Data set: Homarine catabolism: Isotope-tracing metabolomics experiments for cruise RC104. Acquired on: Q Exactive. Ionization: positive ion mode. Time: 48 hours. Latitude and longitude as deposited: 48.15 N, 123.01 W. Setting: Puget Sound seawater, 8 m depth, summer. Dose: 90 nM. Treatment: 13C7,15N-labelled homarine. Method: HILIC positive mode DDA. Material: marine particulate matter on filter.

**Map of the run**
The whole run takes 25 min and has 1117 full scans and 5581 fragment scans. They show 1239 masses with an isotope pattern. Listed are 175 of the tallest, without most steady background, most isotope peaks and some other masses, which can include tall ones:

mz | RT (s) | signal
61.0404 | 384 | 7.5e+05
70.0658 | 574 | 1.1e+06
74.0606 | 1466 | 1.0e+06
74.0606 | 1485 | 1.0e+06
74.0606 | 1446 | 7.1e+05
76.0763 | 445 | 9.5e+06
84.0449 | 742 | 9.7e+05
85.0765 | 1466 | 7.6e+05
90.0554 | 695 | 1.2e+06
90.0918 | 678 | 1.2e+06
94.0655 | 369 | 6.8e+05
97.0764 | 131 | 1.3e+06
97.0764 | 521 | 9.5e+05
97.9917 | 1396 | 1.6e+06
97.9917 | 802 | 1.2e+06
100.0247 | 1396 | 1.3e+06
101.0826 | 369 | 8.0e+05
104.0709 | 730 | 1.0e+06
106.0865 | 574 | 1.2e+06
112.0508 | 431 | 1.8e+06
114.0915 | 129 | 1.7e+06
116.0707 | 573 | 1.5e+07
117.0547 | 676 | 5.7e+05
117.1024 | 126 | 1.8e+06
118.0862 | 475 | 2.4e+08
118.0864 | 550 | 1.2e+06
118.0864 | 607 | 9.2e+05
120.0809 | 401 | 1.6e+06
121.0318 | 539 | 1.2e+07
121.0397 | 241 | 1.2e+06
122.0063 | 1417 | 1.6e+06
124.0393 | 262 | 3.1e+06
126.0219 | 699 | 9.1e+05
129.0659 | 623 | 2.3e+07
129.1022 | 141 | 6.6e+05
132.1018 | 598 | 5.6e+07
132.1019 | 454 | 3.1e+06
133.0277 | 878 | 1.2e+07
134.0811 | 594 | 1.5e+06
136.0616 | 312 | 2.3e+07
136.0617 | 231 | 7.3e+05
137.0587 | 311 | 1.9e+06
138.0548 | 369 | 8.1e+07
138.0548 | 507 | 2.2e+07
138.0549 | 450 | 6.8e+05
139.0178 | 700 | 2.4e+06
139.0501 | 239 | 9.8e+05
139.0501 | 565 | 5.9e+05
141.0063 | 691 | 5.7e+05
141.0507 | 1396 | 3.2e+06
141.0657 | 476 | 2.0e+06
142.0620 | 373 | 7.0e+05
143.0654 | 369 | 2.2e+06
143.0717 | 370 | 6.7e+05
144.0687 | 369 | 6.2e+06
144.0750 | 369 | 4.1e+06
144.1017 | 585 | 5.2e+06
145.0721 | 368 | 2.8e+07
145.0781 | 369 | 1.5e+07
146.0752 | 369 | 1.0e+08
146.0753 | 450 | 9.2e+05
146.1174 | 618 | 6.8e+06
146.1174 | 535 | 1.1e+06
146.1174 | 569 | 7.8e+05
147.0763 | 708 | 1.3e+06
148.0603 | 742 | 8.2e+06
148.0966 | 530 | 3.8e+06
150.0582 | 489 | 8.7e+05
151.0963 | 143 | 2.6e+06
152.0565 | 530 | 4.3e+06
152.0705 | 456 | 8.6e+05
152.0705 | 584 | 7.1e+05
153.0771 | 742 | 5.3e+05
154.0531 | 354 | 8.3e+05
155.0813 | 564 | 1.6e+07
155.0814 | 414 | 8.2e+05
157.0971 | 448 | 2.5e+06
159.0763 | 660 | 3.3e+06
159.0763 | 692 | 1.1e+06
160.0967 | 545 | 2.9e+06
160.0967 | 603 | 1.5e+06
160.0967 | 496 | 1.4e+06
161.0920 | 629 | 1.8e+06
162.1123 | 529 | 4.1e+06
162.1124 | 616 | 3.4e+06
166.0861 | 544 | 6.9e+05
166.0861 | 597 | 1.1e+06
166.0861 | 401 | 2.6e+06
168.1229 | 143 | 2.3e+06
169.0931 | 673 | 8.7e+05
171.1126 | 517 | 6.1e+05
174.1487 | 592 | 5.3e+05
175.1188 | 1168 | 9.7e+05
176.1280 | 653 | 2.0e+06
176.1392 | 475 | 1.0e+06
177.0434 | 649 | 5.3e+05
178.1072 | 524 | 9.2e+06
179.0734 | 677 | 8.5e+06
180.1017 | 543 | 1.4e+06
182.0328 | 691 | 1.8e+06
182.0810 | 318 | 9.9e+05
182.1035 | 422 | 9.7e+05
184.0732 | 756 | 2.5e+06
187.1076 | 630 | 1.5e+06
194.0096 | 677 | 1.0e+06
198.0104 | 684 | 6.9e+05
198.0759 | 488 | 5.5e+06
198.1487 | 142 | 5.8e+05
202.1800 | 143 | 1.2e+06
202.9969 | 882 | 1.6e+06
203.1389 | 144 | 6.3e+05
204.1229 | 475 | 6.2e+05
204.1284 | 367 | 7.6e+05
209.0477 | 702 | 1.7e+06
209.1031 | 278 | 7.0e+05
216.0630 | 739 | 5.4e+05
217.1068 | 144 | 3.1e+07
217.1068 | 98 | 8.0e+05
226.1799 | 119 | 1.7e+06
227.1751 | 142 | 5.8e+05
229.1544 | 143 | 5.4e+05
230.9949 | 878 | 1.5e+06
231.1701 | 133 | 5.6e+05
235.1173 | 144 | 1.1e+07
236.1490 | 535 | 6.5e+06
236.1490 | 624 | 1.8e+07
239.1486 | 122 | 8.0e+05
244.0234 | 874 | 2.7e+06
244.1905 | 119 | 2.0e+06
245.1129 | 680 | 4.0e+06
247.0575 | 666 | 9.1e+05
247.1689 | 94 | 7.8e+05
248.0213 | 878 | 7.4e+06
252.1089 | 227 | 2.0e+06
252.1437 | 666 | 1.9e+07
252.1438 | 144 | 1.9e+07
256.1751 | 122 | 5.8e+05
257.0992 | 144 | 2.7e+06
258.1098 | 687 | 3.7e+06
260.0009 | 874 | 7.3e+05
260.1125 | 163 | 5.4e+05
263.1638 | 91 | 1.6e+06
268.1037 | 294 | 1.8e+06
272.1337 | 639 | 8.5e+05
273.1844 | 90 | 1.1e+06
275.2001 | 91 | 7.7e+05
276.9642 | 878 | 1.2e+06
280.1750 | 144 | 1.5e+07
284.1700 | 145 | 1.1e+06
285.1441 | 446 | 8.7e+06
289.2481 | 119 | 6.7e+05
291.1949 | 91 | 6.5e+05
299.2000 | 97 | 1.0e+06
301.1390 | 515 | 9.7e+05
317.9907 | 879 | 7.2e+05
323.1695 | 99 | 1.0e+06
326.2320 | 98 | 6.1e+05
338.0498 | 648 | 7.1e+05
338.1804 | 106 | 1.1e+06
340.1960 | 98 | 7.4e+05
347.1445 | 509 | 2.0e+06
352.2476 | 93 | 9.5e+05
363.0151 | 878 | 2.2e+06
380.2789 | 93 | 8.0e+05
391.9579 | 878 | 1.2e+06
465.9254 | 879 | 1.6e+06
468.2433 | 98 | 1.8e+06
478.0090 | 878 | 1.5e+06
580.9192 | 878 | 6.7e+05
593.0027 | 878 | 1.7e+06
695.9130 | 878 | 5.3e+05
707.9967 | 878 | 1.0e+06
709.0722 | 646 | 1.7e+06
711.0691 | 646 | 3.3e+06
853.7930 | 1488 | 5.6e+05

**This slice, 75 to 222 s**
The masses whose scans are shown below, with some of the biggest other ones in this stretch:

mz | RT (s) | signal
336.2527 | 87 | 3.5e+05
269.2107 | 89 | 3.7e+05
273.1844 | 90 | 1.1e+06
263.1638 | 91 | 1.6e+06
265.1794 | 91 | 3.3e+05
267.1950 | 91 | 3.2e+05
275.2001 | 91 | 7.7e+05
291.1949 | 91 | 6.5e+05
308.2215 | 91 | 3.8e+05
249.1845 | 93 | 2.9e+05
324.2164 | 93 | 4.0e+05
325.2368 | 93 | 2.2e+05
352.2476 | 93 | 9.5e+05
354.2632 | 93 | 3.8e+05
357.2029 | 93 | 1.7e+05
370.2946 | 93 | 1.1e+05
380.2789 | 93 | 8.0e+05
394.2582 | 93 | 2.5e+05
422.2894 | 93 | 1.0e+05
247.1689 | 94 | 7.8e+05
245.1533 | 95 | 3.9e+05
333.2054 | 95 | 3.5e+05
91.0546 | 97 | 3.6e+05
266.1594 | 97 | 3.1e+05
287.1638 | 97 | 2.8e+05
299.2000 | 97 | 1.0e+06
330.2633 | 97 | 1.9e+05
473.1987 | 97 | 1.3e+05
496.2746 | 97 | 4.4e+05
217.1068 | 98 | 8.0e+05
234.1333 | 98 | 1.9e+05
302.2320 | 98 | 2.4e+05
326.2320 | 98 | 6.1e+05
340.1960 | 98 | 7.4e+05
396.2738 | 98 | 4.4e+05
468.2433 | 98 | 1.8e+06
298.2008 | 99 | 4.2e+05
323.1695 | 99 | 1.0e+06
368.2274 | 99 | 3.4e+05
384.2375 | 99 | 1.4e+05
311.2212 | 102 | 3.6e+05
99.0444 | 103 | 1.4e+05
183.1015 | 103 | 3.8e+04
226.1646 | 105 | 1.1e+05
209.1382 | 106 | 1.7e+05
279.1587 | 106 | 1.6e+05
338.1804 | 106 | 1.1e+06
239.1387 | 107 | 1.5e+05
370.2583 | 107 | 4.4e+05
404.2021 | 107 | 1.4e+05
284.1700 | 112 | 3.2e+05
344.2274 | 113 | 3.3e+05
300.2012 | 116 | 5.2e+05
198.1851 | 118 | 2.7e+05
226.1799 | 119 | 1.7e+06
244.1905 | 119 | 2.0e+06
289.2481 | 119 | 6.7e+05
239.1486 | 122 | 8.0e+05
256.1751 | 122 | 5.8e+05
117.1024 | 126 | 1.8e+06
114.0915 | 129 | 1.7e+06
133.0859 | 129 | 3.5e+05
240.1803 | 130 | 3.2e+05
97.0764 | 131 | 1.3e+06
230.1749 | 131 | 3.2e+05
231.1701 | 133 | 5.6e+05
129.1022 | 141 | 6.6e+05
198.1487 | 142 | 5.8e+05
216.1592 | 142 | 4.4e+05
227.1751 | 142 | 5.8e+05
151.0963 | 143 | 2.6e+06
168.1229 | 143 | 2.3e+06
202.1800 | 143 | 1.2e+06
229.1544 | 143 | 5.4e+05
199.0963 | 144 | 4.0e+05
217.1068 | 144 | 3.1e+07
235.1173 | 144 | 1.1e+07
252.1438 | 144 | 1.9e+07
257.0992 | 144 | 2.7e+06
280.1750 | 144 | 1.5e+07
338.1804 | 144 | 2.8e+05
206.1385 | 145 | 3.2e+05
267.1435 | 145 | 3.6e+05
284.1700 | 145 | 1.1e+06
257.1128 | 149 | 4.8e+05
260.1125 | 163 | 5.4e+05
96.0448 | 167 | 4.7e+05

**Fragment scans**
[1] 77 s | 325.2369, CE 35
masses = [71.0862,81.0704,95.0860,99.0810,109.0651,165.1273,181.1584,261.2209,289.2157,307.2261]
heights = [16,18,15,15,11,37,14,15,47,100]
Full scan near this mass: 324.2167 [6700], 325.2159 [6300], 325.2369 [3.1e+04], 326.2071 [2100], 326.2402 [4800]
C19H33O4+; most likely C19H32O4 as [M+H]+. No structure assigned.

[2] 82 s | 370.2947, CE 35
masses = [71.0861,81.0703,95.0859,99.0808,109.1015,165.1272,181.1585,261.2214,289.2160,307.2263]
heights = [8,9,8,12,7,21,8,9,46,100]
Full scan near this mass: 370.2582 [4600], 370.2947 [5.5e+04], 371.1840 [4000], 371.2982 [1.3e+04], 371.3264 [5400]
C21H40NO4+; most likely C21H36O4 as [M+NH4]+. No structure assigned.

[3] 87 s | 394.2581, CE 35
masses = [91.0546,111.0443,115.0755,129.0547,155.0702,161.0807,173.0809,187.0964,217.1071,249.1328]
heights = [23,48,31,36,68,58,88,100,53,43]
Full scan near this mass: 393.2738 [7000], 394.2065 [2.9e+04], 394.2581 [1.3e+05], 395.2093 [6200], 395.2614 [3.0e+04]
Best ion formula, uncertain: C22H36NO5+.
Peaks:
  91.0546: C7H7+
  111.0443: C6H7O2+
  115.0755: C6H11O2+
  129.0547: C6H9O3+
  155.0702: C8H11O3+
  161.0807: C7H13O4+
  173.0809: C8H13O4+
  187.0964: C9H15O4+
  217.1071: C10H17O5+
Candidates for C22H32O5 [M+NH4]+, with the chance of each:
  Crassin-acetate, C=C1C(=O)OC2CC1C(OC(C)=O)CC(C)=CCCC(C)=CCCC2(C)O (22%)
  12,13-bisepieupalmerin acetate, C=C1C(=O)OC2C1CC1OC1(C)CCC=C(C)CCCC(C)C2OC(C)=O (9%)
  C=C1C(=O)OC2CC(C)=CCCC(C)=CCCC(C)(O)C(OC(C)=O)CC12 (3%)
  other (66%)

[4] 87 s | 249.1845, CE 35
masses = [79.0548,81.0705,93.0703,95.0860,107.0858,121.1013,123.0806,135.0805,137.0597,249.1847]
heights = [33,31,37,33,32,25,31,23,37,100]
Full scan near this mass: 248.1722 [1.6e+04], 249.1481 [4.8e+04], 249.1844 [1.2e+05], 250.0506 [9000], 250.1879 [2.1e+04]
Ion formula C16H25O2+; adduct and structure open.
Peaks:
  79.0548: C6H7+
  81.0705: C6H9+
  93.0703: C7H9+
  95.0860: C7H11+
  107.0858: C8H11+
  121.1013: C9H13+
  123.0806: C8H11O+
  135.0805: C9H11O+
  137.0597: C8H9O2+
  249.1847: precursor

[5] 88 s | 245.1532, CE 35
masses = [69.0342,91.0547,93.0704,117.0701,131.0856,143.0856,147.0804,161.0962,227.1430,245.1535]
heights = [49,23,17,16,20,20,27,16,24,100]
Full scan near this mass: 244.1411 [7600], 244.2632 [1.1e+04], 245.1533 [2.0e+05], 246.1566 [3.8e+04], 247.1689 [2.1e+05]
Ion formula C16H21O2+; adduct and structure open.
Peaks:
  69.0342: C4H5O+
  91.0547: C7H7+
  93.0704: C7H9+
  117.0701: C9H9+
  131.0856: C10H11+
  143.0856: C11H11+
  147.0804: C10H11O+
  161.0962: C11H13O+
  227.1430: C16H19O+
  245.1535: precursor

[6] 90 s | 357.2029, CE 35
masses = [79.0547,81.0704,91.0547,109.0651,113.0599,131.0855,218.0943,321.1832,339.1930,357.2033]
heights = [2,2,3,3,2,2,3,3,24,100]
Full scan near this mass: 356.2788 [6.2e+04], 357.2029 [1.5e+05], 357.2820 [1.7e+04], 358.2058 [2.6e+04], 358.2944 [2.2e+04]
C20H30NaO4+; most likely C20H30O4 as [M+Na]+. No structure assigned. Another ion of the same compound would help confirm this.
Peaks:
  79.0547: C6H7+
  81.0704: C6H9+
  91.0547: C7H7+
  109.0651: C7H9O+
  113.0599: C6H9O2+
  131.0855: C10H11+
  218.0943: C13H14O3+•
  339.1930: C20H28NaO3+
  357.2033: precursor

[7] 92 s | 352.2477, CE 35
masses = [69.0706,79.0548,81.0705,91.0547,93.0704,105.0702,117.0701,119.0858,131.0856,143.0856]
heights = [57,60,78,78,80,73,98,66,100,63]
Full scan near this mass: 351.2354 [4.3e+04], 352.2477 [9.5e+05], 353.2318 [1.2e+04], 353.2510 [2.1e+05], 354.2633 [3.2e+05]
Elutes with scan 6, and the two masses fit one molecule, C20H30O4, as [M+Na]+ there and [M+NH4]+ here. The ion is then C20H34NO4+.
Peaks:
  69.0706: C5H9+
  79.0548: C6H7+
  81.0705: C6H9+
  91.0547: C7H7+
  93.0704: C7H9+
  105.0702: C8H9+
  117.0701: C9H9+
  119.0858: C9H11+
  131.0856: C10H11+
  143.0856: C11H11+

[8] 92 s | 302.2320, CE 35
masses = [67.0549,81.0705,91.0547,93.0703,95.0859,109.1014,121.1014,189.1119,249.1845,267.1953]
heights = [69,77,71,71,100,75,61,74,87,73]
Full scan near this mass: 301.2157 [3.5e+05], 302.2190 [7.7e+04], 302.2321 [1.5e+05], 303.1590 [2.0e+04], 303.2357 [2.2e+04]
Ion formula C16H32NO4+; adduct and structure open.
Peaks:
  67.0549: C5H7+
  81.0705: C6H9+
  91.0547: C7H7+
  93.0703: C7H9+
  95.0859: C7H11+
  109.1014: C8H13+
  121.1014: C9H13+
  189.1119: C9H17O4+
  267.1953: C16H27O3+

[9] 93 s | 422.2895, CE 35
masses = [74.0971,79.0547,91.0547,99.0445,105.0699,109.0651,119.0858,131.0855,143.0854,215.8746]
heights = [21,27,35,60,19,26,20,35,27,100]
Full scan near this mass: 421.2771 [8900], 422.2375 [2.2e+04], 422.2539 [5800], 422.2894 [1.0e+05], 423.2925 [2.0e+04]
Best ion formula, uncertain: C24H40NO5+.
Peaks:
  74.0971: C4H12N+
  79.0547: C6H7+
  91.0547: C7H7+
  99.0445: C5H7O2+
  105.0699: C8H9+
  109.0651: C7H9O+
  119.0858: C9H11+
  131.0855: C10H11+
  143.0854: C11H11+

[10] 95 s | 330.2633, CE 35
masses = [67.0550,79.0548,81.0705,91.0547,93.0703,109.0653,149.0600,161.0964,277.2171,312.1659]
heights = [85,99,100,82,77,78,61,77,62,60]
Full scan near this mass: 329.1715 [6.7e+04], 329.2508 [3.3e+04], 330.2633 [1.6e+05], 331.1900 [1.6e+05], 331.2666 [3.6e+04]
Best ion formula, uncertain: C18H36NO4+.
Peaks:
  67.0550: C5H7+
  79.0548: C6H7+
  81.0705: C6H9+
  91.0547: C7H7+
  93.0703: C7H9+
  109.0653: C7H9O+
  149.0600: C9H9O2+
  161.0964: C11H13O+
  277.2171: C18H29O2+

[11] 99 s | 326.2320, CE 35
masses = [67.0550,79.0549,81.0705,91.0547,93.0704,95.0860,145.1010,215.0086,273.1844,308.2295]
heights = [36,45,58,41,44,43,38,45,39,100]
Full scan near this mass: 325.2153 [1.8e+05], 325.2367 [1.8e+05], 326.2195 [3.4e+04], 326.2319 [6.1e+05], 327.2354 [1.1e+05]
C18H32NO4+; most likely C18H28O4 as [M+NH4]+. No structure assigned.
Peaks:
  67.0550: C5H7+
  79.0549: C6H7+
  81.0705: C6H9+
  91.0547: C7H7+
  93.0704: C7H9+
  95.0860: C7H11+
  145.1010: C11H13+

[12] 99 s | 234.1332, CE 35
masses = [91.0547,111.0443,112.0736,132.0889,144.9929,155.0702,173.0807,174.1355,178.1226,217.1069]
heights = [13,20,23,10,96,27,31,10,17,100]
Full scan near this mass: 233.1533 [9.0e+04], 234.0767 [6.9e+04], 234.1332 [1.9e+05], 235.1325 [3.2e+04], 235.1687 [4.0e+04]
Likely Lactone G (AA-DEG), O=C1CCCCC(=O)OCCOCCO1 (C10H16O5, [M+NH4]+).
Peaks:
  91.0547: C7H7+
  111.0443: C6H7O2+
  155.0702: C8H11O3+
  173.0807: C8H13O4+
  217.1069: C10H17O5+
Candidates for C10H16O5 [M+NH4]+, with the chance of each:
  Lactone G (AA-DEG), O=C1CCCCC(=O)OCCOCCO1 (74%)
  9,10-dimethyl-1,4,7-trioxacycloundecane-8,11-dione, CC1C(=O)OCCOCCOC(=O)C1C (3%)
  other (23%)

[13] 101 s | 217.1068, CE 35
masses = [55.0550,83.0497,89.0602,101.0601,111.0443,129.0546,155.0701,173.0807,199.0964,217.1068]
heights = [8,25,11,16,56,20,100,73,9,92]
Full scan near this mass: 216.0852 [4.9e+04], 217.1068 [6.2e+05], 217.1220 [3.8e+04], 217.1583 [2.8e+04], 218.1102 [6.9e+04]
Appears at about the same time as scan 12, and the two masses fit one molecule, C10H16O5, as [M+NH4]+ there and [M+H]+ here. [M+H]+ of C10H16O5; best candidate, uncertain: Lactone G (AA-DEG), O=C1CCCCC(=O)OCCOCCO1.
Peaks:
  55.0550: C4H7+
  83.0497: C5H7O+
  89.0602: C4H9O2+
  101.0601: C5H9O2+
  111.0443: C6H7O2+
  129.0546: C6H9O3+
  155.0701: C8H11O3+
  173.0807: C8H13O4+
  199.0964: C10H15O4+
  217.1068: precursor
Candidates for C10H16O5 [M+H]+, with the chance of each:
  Lactone G (AA-DEG), O=C1CCCCC(=O)OCCOCCO1 (62%)
  other (38%)

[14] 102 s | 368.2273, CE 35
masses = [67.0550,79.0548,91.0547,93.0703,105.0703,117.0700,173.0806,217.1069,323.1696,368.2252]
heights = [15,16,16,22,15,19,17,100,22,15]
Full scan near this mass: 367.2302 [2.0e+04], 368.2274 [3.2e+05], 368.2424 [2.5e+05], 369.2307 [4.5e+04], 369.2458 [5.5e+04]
Best ion formula, uncertain: C16H34NO8+. This spectrum alone may not be enough to confirm it.
Peaks:
  67.0550: C5H7+
  79.0548: C6H7+
  91.0547: C7H7+
  93.0703: C7H9+
  105.0703: C8H9+
  117.0700: C9H9+
  173.0806: C8H13O4+
  368.2252: precursor

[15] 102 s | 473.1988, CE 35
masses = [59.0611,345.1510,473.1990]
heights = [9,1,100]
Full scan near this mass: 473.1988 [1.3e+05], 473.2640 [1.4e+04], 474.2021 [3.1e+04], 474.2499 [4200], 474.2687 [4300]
Ion formula C20H34NaO11+; adduct and structure open. Another ion of the same compound would help confirm this.

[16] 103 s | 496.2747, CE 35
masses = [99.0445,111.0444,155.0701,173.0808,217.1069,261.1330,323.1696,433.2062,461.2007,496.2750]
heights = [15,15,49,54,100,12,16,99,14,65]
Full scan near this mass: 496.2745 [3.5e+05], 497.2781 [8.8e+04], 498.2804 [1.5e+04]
Best ion formula, uncertain: C22H42NO11+.
Peaks:
  99.0445: C5H7O2+
  111.0444: C6H7O2+
  155.0701: C8H11O3+
  173.0808: C8H13O4+
  217.1069: C10H17O5+
  261.1330: C12H21O6+
  496.2750: precursor

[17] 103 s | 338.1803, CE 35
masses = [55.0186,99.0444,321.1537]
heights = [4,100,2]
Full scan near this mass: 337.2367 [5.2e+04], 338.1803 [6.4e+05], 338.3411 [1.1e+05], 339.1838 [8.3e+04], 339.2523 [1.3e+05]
[M+NH4]+ of C14H24O8; best candidate, uncertain: C=CC(=O)OCCOCCOCCOCCOCCC(=O)O. Likely class: Carboxylic acids and derivatives.
Peaks:
  99.0444: C5H7O2+
Candidates for C14H24O8 [M+NH4]+, with the chance of each:
  C=CC(=O)OCCOCCOCCOCCOCCC(=O)O (67%)
  C=C1C(=O)OCCOCCOCCOCCOCCOC1O (in silico) (3%)
  other (30%)

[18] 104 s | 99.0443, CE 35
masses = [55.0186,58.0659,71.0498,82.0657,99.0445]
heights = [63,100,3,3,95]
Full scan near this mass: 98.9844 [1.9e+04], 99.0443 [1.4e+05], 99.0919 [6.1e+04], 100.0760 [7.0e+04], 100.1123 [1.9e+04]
Appears at about the same time as scan 17, which has this ion among its fragments, so it may be a piece formed before the scan. Without that clue: Ion formula C5H7O2+; adduct and structure open. May be an in-source fragment.

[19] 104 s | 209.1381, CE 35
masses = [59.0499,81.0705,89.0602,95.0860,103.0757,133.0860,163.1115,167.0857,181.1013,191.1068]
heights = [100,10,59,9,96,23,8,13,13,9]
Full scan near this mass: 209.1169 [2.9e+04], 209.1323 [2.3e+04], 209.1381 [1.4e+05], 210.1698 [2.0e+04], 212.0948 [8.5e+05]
Small ions: 133.0860 C6H13O3+, 103.0757 C5H11O2+, 95.0860 C7H11+, 89.0602 C4H9O2+, 81.0705 C6H9+. Often a marker: 133.0860 (polyethylene glycol unit), 89.0602 (polyethylene glycol unit); isomers are possible.

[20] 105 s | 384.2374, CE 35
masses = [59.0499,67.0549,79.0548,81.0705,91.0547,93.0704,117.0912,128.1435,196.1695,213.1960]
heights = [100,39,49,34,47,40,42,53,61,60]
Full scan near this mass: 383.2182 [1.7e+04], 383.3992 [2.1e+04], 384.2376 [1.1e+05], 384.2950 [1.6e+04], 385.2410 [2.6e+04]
Best ion formula, uncertain: C20H34NO6+.
Peaks:
  59.0499: C3H7O+
  67.0549: C5H7+
  79.0548: C6H7+
  81.0705: C6H9+
  91.0547: C7H7+
  93.0704: C7H9+
  117.0912: C6H13O2+
  196.1695: C12H22NO+

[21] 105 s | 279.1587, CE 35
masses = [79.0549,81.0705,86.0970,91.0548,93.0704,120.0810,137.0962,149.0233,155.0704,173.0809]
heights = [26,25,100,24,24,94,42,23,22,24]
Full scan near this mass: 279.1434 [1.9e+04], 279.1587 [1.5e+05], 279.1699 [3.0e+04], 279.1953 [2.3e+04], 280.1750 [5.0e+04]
Small ions: 155.0704 C8H11O3+, 149.0233 C8H5O3+, 137.0962 C9H13O+, 120.0810 C8H10N+, 93.0704 C7H9+, 91.0548 C7H7+, 86.0970 C5H12N+, 81.0705 C6H9+, 79.0549 C6H7+. Often a marker: 149.0233 (phthalate), 120.0810 (phenylalanine immonium), 91.0548 (benzyl or tropylium); isomers are possible.

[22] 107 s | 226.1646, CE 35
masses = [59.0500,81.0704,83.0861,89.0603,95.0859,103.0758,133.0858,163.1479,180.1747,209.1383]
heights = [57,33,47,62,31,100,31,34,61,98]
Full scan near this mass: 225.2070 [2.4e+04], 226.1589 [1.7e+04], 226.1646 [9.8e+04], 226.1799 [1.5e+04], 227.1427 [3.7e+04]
Mass differences fit NH3 to 209.1383. Small ions: 95.0859 C7H11+, 83.0861 C6H11+, 81.0704 C6H9+.

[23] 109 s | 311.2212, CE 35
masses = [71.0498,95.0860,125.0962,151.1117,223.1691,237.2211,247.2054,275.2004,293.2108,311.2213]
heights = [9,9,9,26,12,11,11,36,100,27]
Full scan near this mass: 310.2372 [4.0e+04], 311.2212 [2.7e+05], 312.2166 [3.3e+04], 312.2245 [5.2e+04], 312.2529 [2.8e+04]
Ion formula C18H31O4+; adduct and structure open.

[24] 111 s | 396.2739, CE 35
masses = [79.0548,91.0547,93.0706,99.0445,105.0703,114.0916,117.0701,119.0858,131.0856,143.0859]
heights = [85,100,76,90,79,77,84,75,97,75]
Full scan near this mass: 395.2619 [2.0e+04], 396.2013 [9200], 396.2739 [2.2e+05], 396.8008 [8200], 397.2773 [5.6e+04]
Ion formula C22H38NO5+; adduct and structure open.
Peaks:
  79.0548: C6H7+
  91.0547: C7H7+
  93.0706: C7H9+
  99.0445: C5H7O2+
  105.0703: C8H9+
  117.0701: C9H9+
  119.0858: C9H11+
  131.0856: C10H11+
  143.0859: C11H11+

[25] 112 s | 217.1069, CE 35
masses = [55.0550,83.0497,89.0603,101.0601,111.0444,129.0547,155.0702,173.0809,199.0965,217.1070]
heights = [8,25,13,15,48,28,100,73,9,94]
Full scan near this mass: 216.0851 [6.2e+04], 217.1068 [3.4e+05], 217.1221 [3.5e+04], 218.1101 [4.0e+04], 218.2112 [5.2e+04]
This mass peaks at the same time as that of scan 12, and the two masses fit one molecule, C10H16O5, as [M+NH4]+ there and [M+H]+ here. That would make the ion C10H17O5+.
Peaks:
  55.0550: C4H7+
  83.0497: C5H7O+
  89.0603: C4H9O2+
  101.0601: C5H9O2+
  111.0444: C6H7O2+
  129.0547: C6H9O3+
  155.0702: C8H11O3+
  173.0809: C8H13O4+
  199.0965: C10H15O4+
  217.1070: precursor

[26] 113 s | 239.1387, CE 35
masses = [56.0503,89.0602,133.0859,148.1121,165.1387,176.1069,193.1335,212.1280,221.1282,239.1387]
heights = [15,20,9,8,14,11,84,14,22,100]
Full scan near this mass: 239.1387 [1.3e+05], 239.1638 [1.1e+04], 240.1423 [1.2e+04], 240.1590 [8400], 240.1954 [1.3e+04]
Ion formula C12H19N2O3+; adduct and structure open.
Peaks:
  56.0503: C3H6N+
  148.1121: C10H14N+
  165.1387: C10H17N2+
  176.1069: C11H14NO+
  193.1335: C11H17N2O+
  212.1280: C11H18NO3+
  221.1282: C12H17N2O2+
  239.1387: precursor
Candidates for C12H18N2O3 [M+H]+, with the chance of each:
  O=C(O)C1C2CNCC(C2)C2CCCC(=O)N21 (4%)
  2-amino-6-(2-formyl-5-methylpyrrol-1-yl)hexanoic acid, Cc1ccc(C=O)n1CCCCC(N)C(=O)O (in silico) (4%)
  O=C(O)C1CC2(CN1)CC1(CCCC1)NC2=O (3%)
  other (89%)

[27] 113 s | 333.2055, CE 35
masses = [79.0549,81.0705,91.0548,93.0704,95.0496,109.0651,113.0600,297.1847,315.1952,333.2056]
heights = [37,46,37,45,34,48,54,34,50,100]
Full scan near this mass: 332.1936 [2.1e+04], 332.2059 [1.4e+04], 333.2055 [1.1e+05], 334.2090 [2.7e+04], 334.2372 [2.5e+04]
Ion formula C20H29O4+; adduct and structure open.
Peaks:
  79.0549: C6H7+
  81.0705: C6H9+
  91.0548: C7H7+
  93.0704: C7H9+
  95.0496: C6H7O+
  109.0651: C7H9O+
  113.0600: C6H9O2+
  297.1847: C20H25O2+
  333.2056: precursor

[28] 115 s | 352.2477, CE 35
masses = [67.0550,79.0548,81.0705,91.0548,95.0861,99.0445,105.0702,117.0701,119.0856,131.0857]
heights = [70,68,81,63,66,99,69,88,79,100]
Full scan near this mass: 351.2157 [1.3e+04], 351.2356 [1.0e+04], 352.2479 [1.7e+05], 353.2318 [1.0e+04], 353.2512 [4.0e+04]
This mass peaks at the same time as that of scan 6, and together they fit one molecule, C20H30O4, as [M+Na]+ there and [M+NH4]+ here. So this ion is probably C20H34NO4+.
Peaks:
  67.0550: C5H7+
  79.0548: C6H7+
  81.0705: C6H9+
  91.0548: C7H7+
  95.0861: C7H11+
  99.0445: C5H7O2+
  105.0702: C8H9+
  117.0701: C9H9+
  119.0856: C9H11+
  131.0857: C10H11+

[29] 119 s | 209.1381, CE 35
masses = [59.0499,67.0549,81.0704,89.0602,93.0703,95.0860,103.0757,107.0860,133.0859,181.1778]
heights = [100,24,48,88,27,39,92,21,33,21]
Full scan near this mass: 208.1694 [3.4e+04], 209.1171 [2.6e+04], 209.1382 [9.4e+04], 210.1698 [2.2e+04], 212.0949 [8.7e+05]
Likely COCCOCCOCCOCCO (C9H20O5, [M+H]+). Likely class: Organooxygen compounds.
Peaks:
  59.0499: C3H7O+
  67.0549: C5H7+
  81.0704: C6H9+
  89.0602: C4H9O2+
  93.0703: C7H9+
  95.0860: C7H11+
  103.0757: C5H11O2+
  107.0860: C8H11+
  133.0859: C6H13O3+
Candidates for C9H20O5 [M+H]+, with the chance of each:
  COCCOCCOCCOCCO (77%)
  other (23%)

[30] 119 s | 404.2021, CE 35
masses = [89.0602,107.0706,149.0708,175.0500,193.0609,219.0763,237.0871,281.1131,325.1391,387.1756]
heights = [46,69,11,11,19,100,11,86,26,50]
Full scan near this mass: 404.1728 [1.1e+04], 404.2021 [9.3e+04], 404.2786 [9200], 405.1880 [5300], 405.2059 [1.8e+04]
C17H30N3O8+; most likely C17H26N2O8 as [M+NH4]+. No structure assigned. Likely class: Benzene and substituted derivatives.
Peaks:
  89.0602: C4H9O2+
  107.0706: C4H11O3+
  149.0708: C8H9N2O+
  175.0500: C9H7N2O2+
  193.0609: C9H9N2O3+
  219.0763: C11H11N2O3+
Candidates for C17H26N2O8 [M+NH4]+, with the chance of each:
  Cc1ccc(NC(=O)OCCOCCO)cc1NC(=O)OCCOCCO (47%)
  Cc1c(NC(=O)OCCOCCO)cccc1NC(=O)OCCOCCO (14%)
  other (39%)

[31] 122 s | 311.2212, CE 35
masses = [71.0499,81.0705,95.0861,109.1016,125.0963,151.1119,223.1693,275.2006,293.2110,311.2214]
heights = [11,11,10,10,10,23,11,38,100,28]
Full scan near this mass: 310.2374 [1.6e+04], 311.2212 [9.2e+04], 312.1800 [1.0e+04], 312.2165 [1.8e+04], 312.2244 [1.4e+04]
Ion formula C18H31O4+; adduct and structure open.
Peaks:
  71.0499: C4H7O+
  81.0705: C6H9+
  95.0861: C7H11+
  109.1016: C8H13+
  125.0963: C8H13O+
  151.1119: C10H15O+
  223.1693: C14H23O2+
  275.2006: C18H27O2+
  293.2110: C18H29O3+
  311.2214: precursor

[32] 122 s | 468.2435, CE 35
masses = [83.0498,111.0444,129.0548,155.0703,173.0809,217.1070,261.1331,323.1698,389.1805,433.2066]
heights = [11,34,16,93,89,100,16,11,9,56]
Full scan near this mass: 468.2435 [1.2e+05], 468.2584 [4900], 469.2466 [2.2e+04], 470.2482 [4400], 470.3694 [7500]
C20H38NO11+; most likely C20H34O11 as [M+NH4]+. No structure assigned. Likely class: Carboxylic acids and derivatives.
Peaks:
  83.0498: C5H7O+
  111.0444: C6H7O2+
  129.0548: C6H9O3+
  155.0703: C8H11O3+
  173.0809: C8H13O4+
  217.1070: C10H17O5+
  261.1331: C12H21O6+
  389.1805: C18H29O9+
Candidates for C20H34O11 [M+NH4]+, with the chance of each:
  O=C(O)CCCCC(=O)OCCOCCOCCOCCOC(=O)CCCCC(=O)O (7%)
  O=C(CCCCC(=O)OCCOCCOC(=O)CCCCC(=O)OCCO)OCCO (in silico) (5%)
  other (88%)

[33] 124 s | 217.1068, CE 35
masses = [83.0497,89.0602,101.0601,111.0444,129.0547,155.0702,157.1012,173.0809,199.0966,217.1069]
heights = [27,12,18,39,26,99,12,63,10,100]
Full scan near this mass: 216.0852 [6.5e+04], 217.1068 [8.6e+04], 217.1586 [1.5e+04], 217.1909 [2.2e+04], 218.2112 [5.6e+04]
This mass peaks at the same time as that of scan 12, and the two masses fit one molecule, C10H16O5, as [M+NH4]+ there and [M+H]+ here. [M+H]+ of C10H16O5; best candidate, uncertain: Lactone G (AA-DEG), O=C1CCCCC(=O)OCCOCCO1.
Peaks:
  83.0497: C5H7O+
  89.0602: C4H9O2+
  101.0601: C5H9O2+
  111.0444: C6H7O2+
  129.0547: C6H9O3+
  155.0702: C8H11O3+
  173.0809: C8H13O4+
  199.0966: C10H15O4+
  217.1069: precursor
Candidates for C10H16O5 [M+H]+, with the chance of each:
  Lactone G (AA-DEG), O=C1CCCCC(=O)OCCOCCO1 (60%)
  other (40%)

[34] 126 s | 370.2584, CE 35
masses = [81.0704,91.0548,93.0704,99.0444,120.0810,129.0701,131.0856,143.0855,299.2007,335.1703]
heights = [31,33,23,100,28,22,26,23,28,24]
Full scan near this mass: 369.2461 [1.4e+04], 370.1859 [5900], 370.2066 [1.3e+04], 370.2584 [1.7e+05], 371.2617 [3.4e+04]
Ion formula C20H36NO5+; adduct and structure open.
Peaks:
  81.0704: C6H9+
  91.0548: C7H7+
  93.0704: C7H9+
  99.0444: C5H7O2+
  129.0701: C10H9+
  131.0856: C10H11+
  143.0855: C11H11+
  299.2007: C20H27O2+

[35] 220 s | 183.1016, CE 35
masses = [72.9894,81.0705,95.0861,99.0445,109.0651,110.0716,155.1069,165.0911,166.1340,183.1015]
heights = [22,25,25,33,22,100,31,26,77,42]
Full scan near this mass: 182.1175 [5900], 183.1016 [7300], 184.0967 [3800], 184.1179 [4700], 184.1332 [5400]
Best ion formula, uncertain: C10H15O3+.

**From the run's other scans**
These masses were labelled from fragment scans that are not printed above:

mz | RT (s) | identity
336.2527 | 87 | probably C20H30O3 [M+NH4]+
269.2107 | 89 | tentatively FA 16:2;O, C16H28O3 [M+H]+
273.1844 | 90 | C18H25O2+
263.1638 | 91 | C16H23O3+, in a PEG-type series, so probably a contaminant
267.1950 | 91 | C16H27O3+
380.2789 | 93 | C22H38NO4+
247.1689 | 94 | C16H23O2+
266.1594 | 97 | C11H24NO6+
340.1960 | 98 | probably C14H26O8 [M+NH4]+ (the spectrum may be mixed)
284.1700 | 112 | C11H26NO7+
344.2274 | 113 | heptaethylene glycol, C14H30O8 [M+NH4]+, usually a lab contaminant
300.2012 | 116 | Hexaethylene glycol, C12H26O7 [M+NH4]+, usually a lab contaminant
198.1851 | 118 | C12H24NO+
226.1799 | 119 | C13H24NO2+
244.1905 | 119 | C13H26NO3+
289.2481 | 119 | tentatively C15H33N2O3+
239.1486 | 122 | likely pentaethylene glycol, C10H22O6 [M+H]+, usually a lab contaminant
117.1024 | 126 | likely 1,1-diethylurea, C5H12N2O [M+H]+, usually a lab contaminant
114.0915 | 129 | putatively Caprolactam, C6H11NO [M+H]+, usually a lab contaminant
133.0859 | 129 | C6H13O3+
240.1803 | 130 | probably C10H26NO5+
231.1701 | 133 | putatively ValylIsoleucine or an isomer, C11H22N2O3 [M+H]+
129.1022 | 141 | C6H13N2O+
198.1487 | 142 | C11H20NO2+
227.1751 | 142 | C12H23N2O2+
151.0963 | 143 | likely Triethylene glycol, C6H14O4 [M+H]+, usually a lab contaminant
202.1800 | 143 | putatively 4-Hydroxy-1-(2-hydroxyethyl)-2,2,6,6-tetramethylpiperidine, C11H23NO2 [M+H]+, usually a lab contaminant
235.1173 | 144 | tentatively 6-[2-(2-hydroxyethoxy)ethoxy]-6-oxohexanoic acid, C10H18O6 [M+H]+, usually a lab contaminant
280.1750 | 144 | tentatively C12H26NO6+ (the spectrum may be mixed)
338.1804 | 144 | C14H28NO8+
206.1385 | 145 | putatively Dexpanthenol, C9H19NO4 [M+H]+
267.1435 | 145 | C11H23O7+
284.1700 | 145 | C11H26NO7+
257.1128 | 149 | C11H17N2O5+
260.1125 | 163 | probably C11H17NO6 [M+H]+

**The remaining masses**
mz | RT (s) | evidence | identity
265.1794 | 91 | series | probably a PEG-type polymer or detergent, in a series 44.026 Da apart in neutral mass
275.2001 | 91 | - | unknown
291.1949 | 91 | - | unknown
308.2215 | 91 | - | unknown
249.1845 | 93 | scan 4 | C16H25O2+
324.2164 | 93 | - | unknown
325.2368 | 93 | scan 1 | probably C19H32O4 [M+H]+
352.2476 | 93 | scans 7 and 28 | probably C20H30O4 [M+NH4]+
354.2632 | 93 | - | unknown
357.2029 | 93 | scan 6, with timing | probably [M+Na]+ of the molecule that gives 352.2476 (C20H30O4)
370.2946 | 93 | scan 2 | probably C21H36O4 [M+NH4]+
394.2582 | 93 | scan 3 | tentatively C22H36NO5+
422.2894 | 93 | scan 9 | tentatively C24H40NO5+
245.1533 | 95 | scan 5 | C16H21O2+
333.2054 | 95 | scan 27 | C20H29O4+
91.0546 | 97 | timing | probably an in-source fragment of the molecule that gives 352.2476 (C20H30O4)
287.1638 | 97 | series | probably a PEG-type polymer or detergent, in a series 44.026 Da apart in neutral mass
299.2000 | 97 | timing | probably [M+H-2H2O]+ of the molecule that gives 352.2476 (C20H30O4)
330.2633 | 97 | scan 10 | tentatively C18H36NO4+
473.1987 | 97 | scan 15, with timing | probably [M+Na]+ of the molecule that gives 468.2433 (C20H34O11)
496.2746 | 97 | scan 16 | tentatively C22H42NO11+
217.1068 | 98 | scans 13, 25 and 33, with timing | probably [M+H]+ of the molecule that gives 234.1333 (likely Lactone G (AA-DEG)), usually a lab contaminant
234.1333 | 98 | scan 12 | likely Lactone G (AA-DEG), C10H16O5 [M+NH4]+, usually a lab contaminant
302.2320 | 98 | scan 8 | C16H32NO4+
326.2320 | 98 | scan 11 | probably C18H28O4 [M+NH4]+
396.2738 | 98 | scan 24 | C22H38NO5+
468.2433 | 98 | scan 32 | probably C20H34O11 [M+NH4]+
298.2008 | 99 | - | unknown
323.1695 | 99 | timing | probably [M+H]+ of the molecule that gives 340.1960 (C14H26O8)
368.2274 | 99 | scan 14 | tentatively C16H34NO8+
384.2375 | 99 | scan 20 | tentatively C20H34NO6+
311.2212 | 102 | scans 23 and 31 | probably C18H31O4+
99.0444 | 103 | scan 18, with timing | C5H7O2+, probably an in-source fragment of the molecule that gives 338.1804 (tentatively C=CC(=O)OCCOCCOCCOCCOCCC(=O)O), usually a lab contaminant
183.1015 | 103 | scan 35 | tentatively C10H15O3+
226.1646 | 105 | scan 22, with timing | probably [M+NH4]+ of the molecule that gives 209.1382 (likely COCCOCCOCCOCCO), usually a lab contaminant
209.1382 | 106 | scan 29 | likely COCCOCCOCCOCCO, C9H20O5 [M+H]+, usually a lab contaminant
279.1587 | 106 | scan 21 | unknown
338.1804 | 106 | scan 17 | tentatively C=CC(=O)OCCOCCOCCOCCOCCC(=O)O, C14H24O8 [M+NH4]+, usually a lab contaminant
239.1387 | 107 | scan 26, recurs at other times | C12H19N2O3+ (perhaps background, or a peak's tail)
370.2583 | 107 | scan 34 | C20H36NO5+
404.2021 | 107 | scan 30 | probably C17H26N2O8 [M+NH4]+
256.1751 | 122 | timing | probably [M+NH4]+ of the molecule that gives 239.1486 (likely pentaethylene glycol), usually a lab contaminant
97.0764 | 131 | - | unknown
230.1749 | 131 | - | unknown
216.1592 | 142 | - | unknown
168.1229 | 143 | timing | probably [M+NH4]+ of the molecule that gives 151.0963 (likely Triethylene glycol), usually a lab contaminant
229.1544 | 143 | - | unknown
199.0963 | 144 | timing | probably [M+H-2H2O]+ of the molecule that gives 235.1173 (C10H18O6), usually a lab contaminant
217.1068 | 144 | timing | probably [M+H-H2O]+ of the molecule that gives 235.1173 (C10H18O6), usually a lab contaminant
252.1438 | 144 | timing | probably [M+NH4]+ of the molecule that gives 235.1173 (C10H18O6), usually a lab contaminant
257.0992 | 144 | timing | probably [M+Na]+ of the molecule that gives 235.1173 (C10H18O6), usually a lab contaminant
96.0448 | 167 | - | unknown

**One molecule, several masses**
- At 93 s, 4 masses probably come from one molecule, C20H30O4: 352.2476 [M+NH4]+, 357.2029 [M+Na]+, 299.2000 [M+H-2H2O]+ and 91.0546 fragment.
- At 98 s, 2 masses probably come from one molecule, likely Lactone G (AA-DEG) (C10H16O5), usually a lab contaminant: 234.1333 [M+NH4]+ and 217.1068 [M+H]+.
- At 98 s, 2 masses probably come from one molecule, C20H34O11: 468.2433 [M+NH4]+ and 473.1987 [M+Na]+.
- At 98 s, 2 masses probably come from one molecule, C14H26O8: 340.1960 [M+NH4]+ and 323.1695 [M+H]+.
- At 106 s, 2 masses probably come from one molecule, likely COCCOCCOCCOCCO (C9H20O5), usually a lab contaminant: 209.1382 [M+H]+ and 226.1646 [M+NH4]+.
- At 106 s, 2 masses probably come from one molecule, tentatively C=CC(=O)OCCOCCOCCOCCOCCC(=O)O (C14H24O8), usually a lab contaminant: 338.1804 [M+NH4]+ and 99.0444 fragment.
- At 122 s, 2 masses probably come from one molecule, likely pentaethylene glycol (C10H22O6), usually a lab contaminant: 239.1486 [M+H]+ and 256.1751 [M+NH4]+.
- At 143 s, 2 masses probably come from one molecule, likely Triethylene glycol (C6H14O4), usually a lab contaminant: 151.0963 [M+H]+ and 168.1229 [M+NH4]+.
- At 144 s, 5 masses probably come from one molecule, tentatively 6-[2-(2-hydroxyethoxy)ethoxy]-6-oxohexanoic acid (C10H18O6), usually a lab contaminant: 235.1173 [M+H]+, 257.0992 [M+Na]+, 252.1438 [M+NH4]+, 217.1068 [M+H-H2O]+ and 199.0963 [M+H-2H2O]+.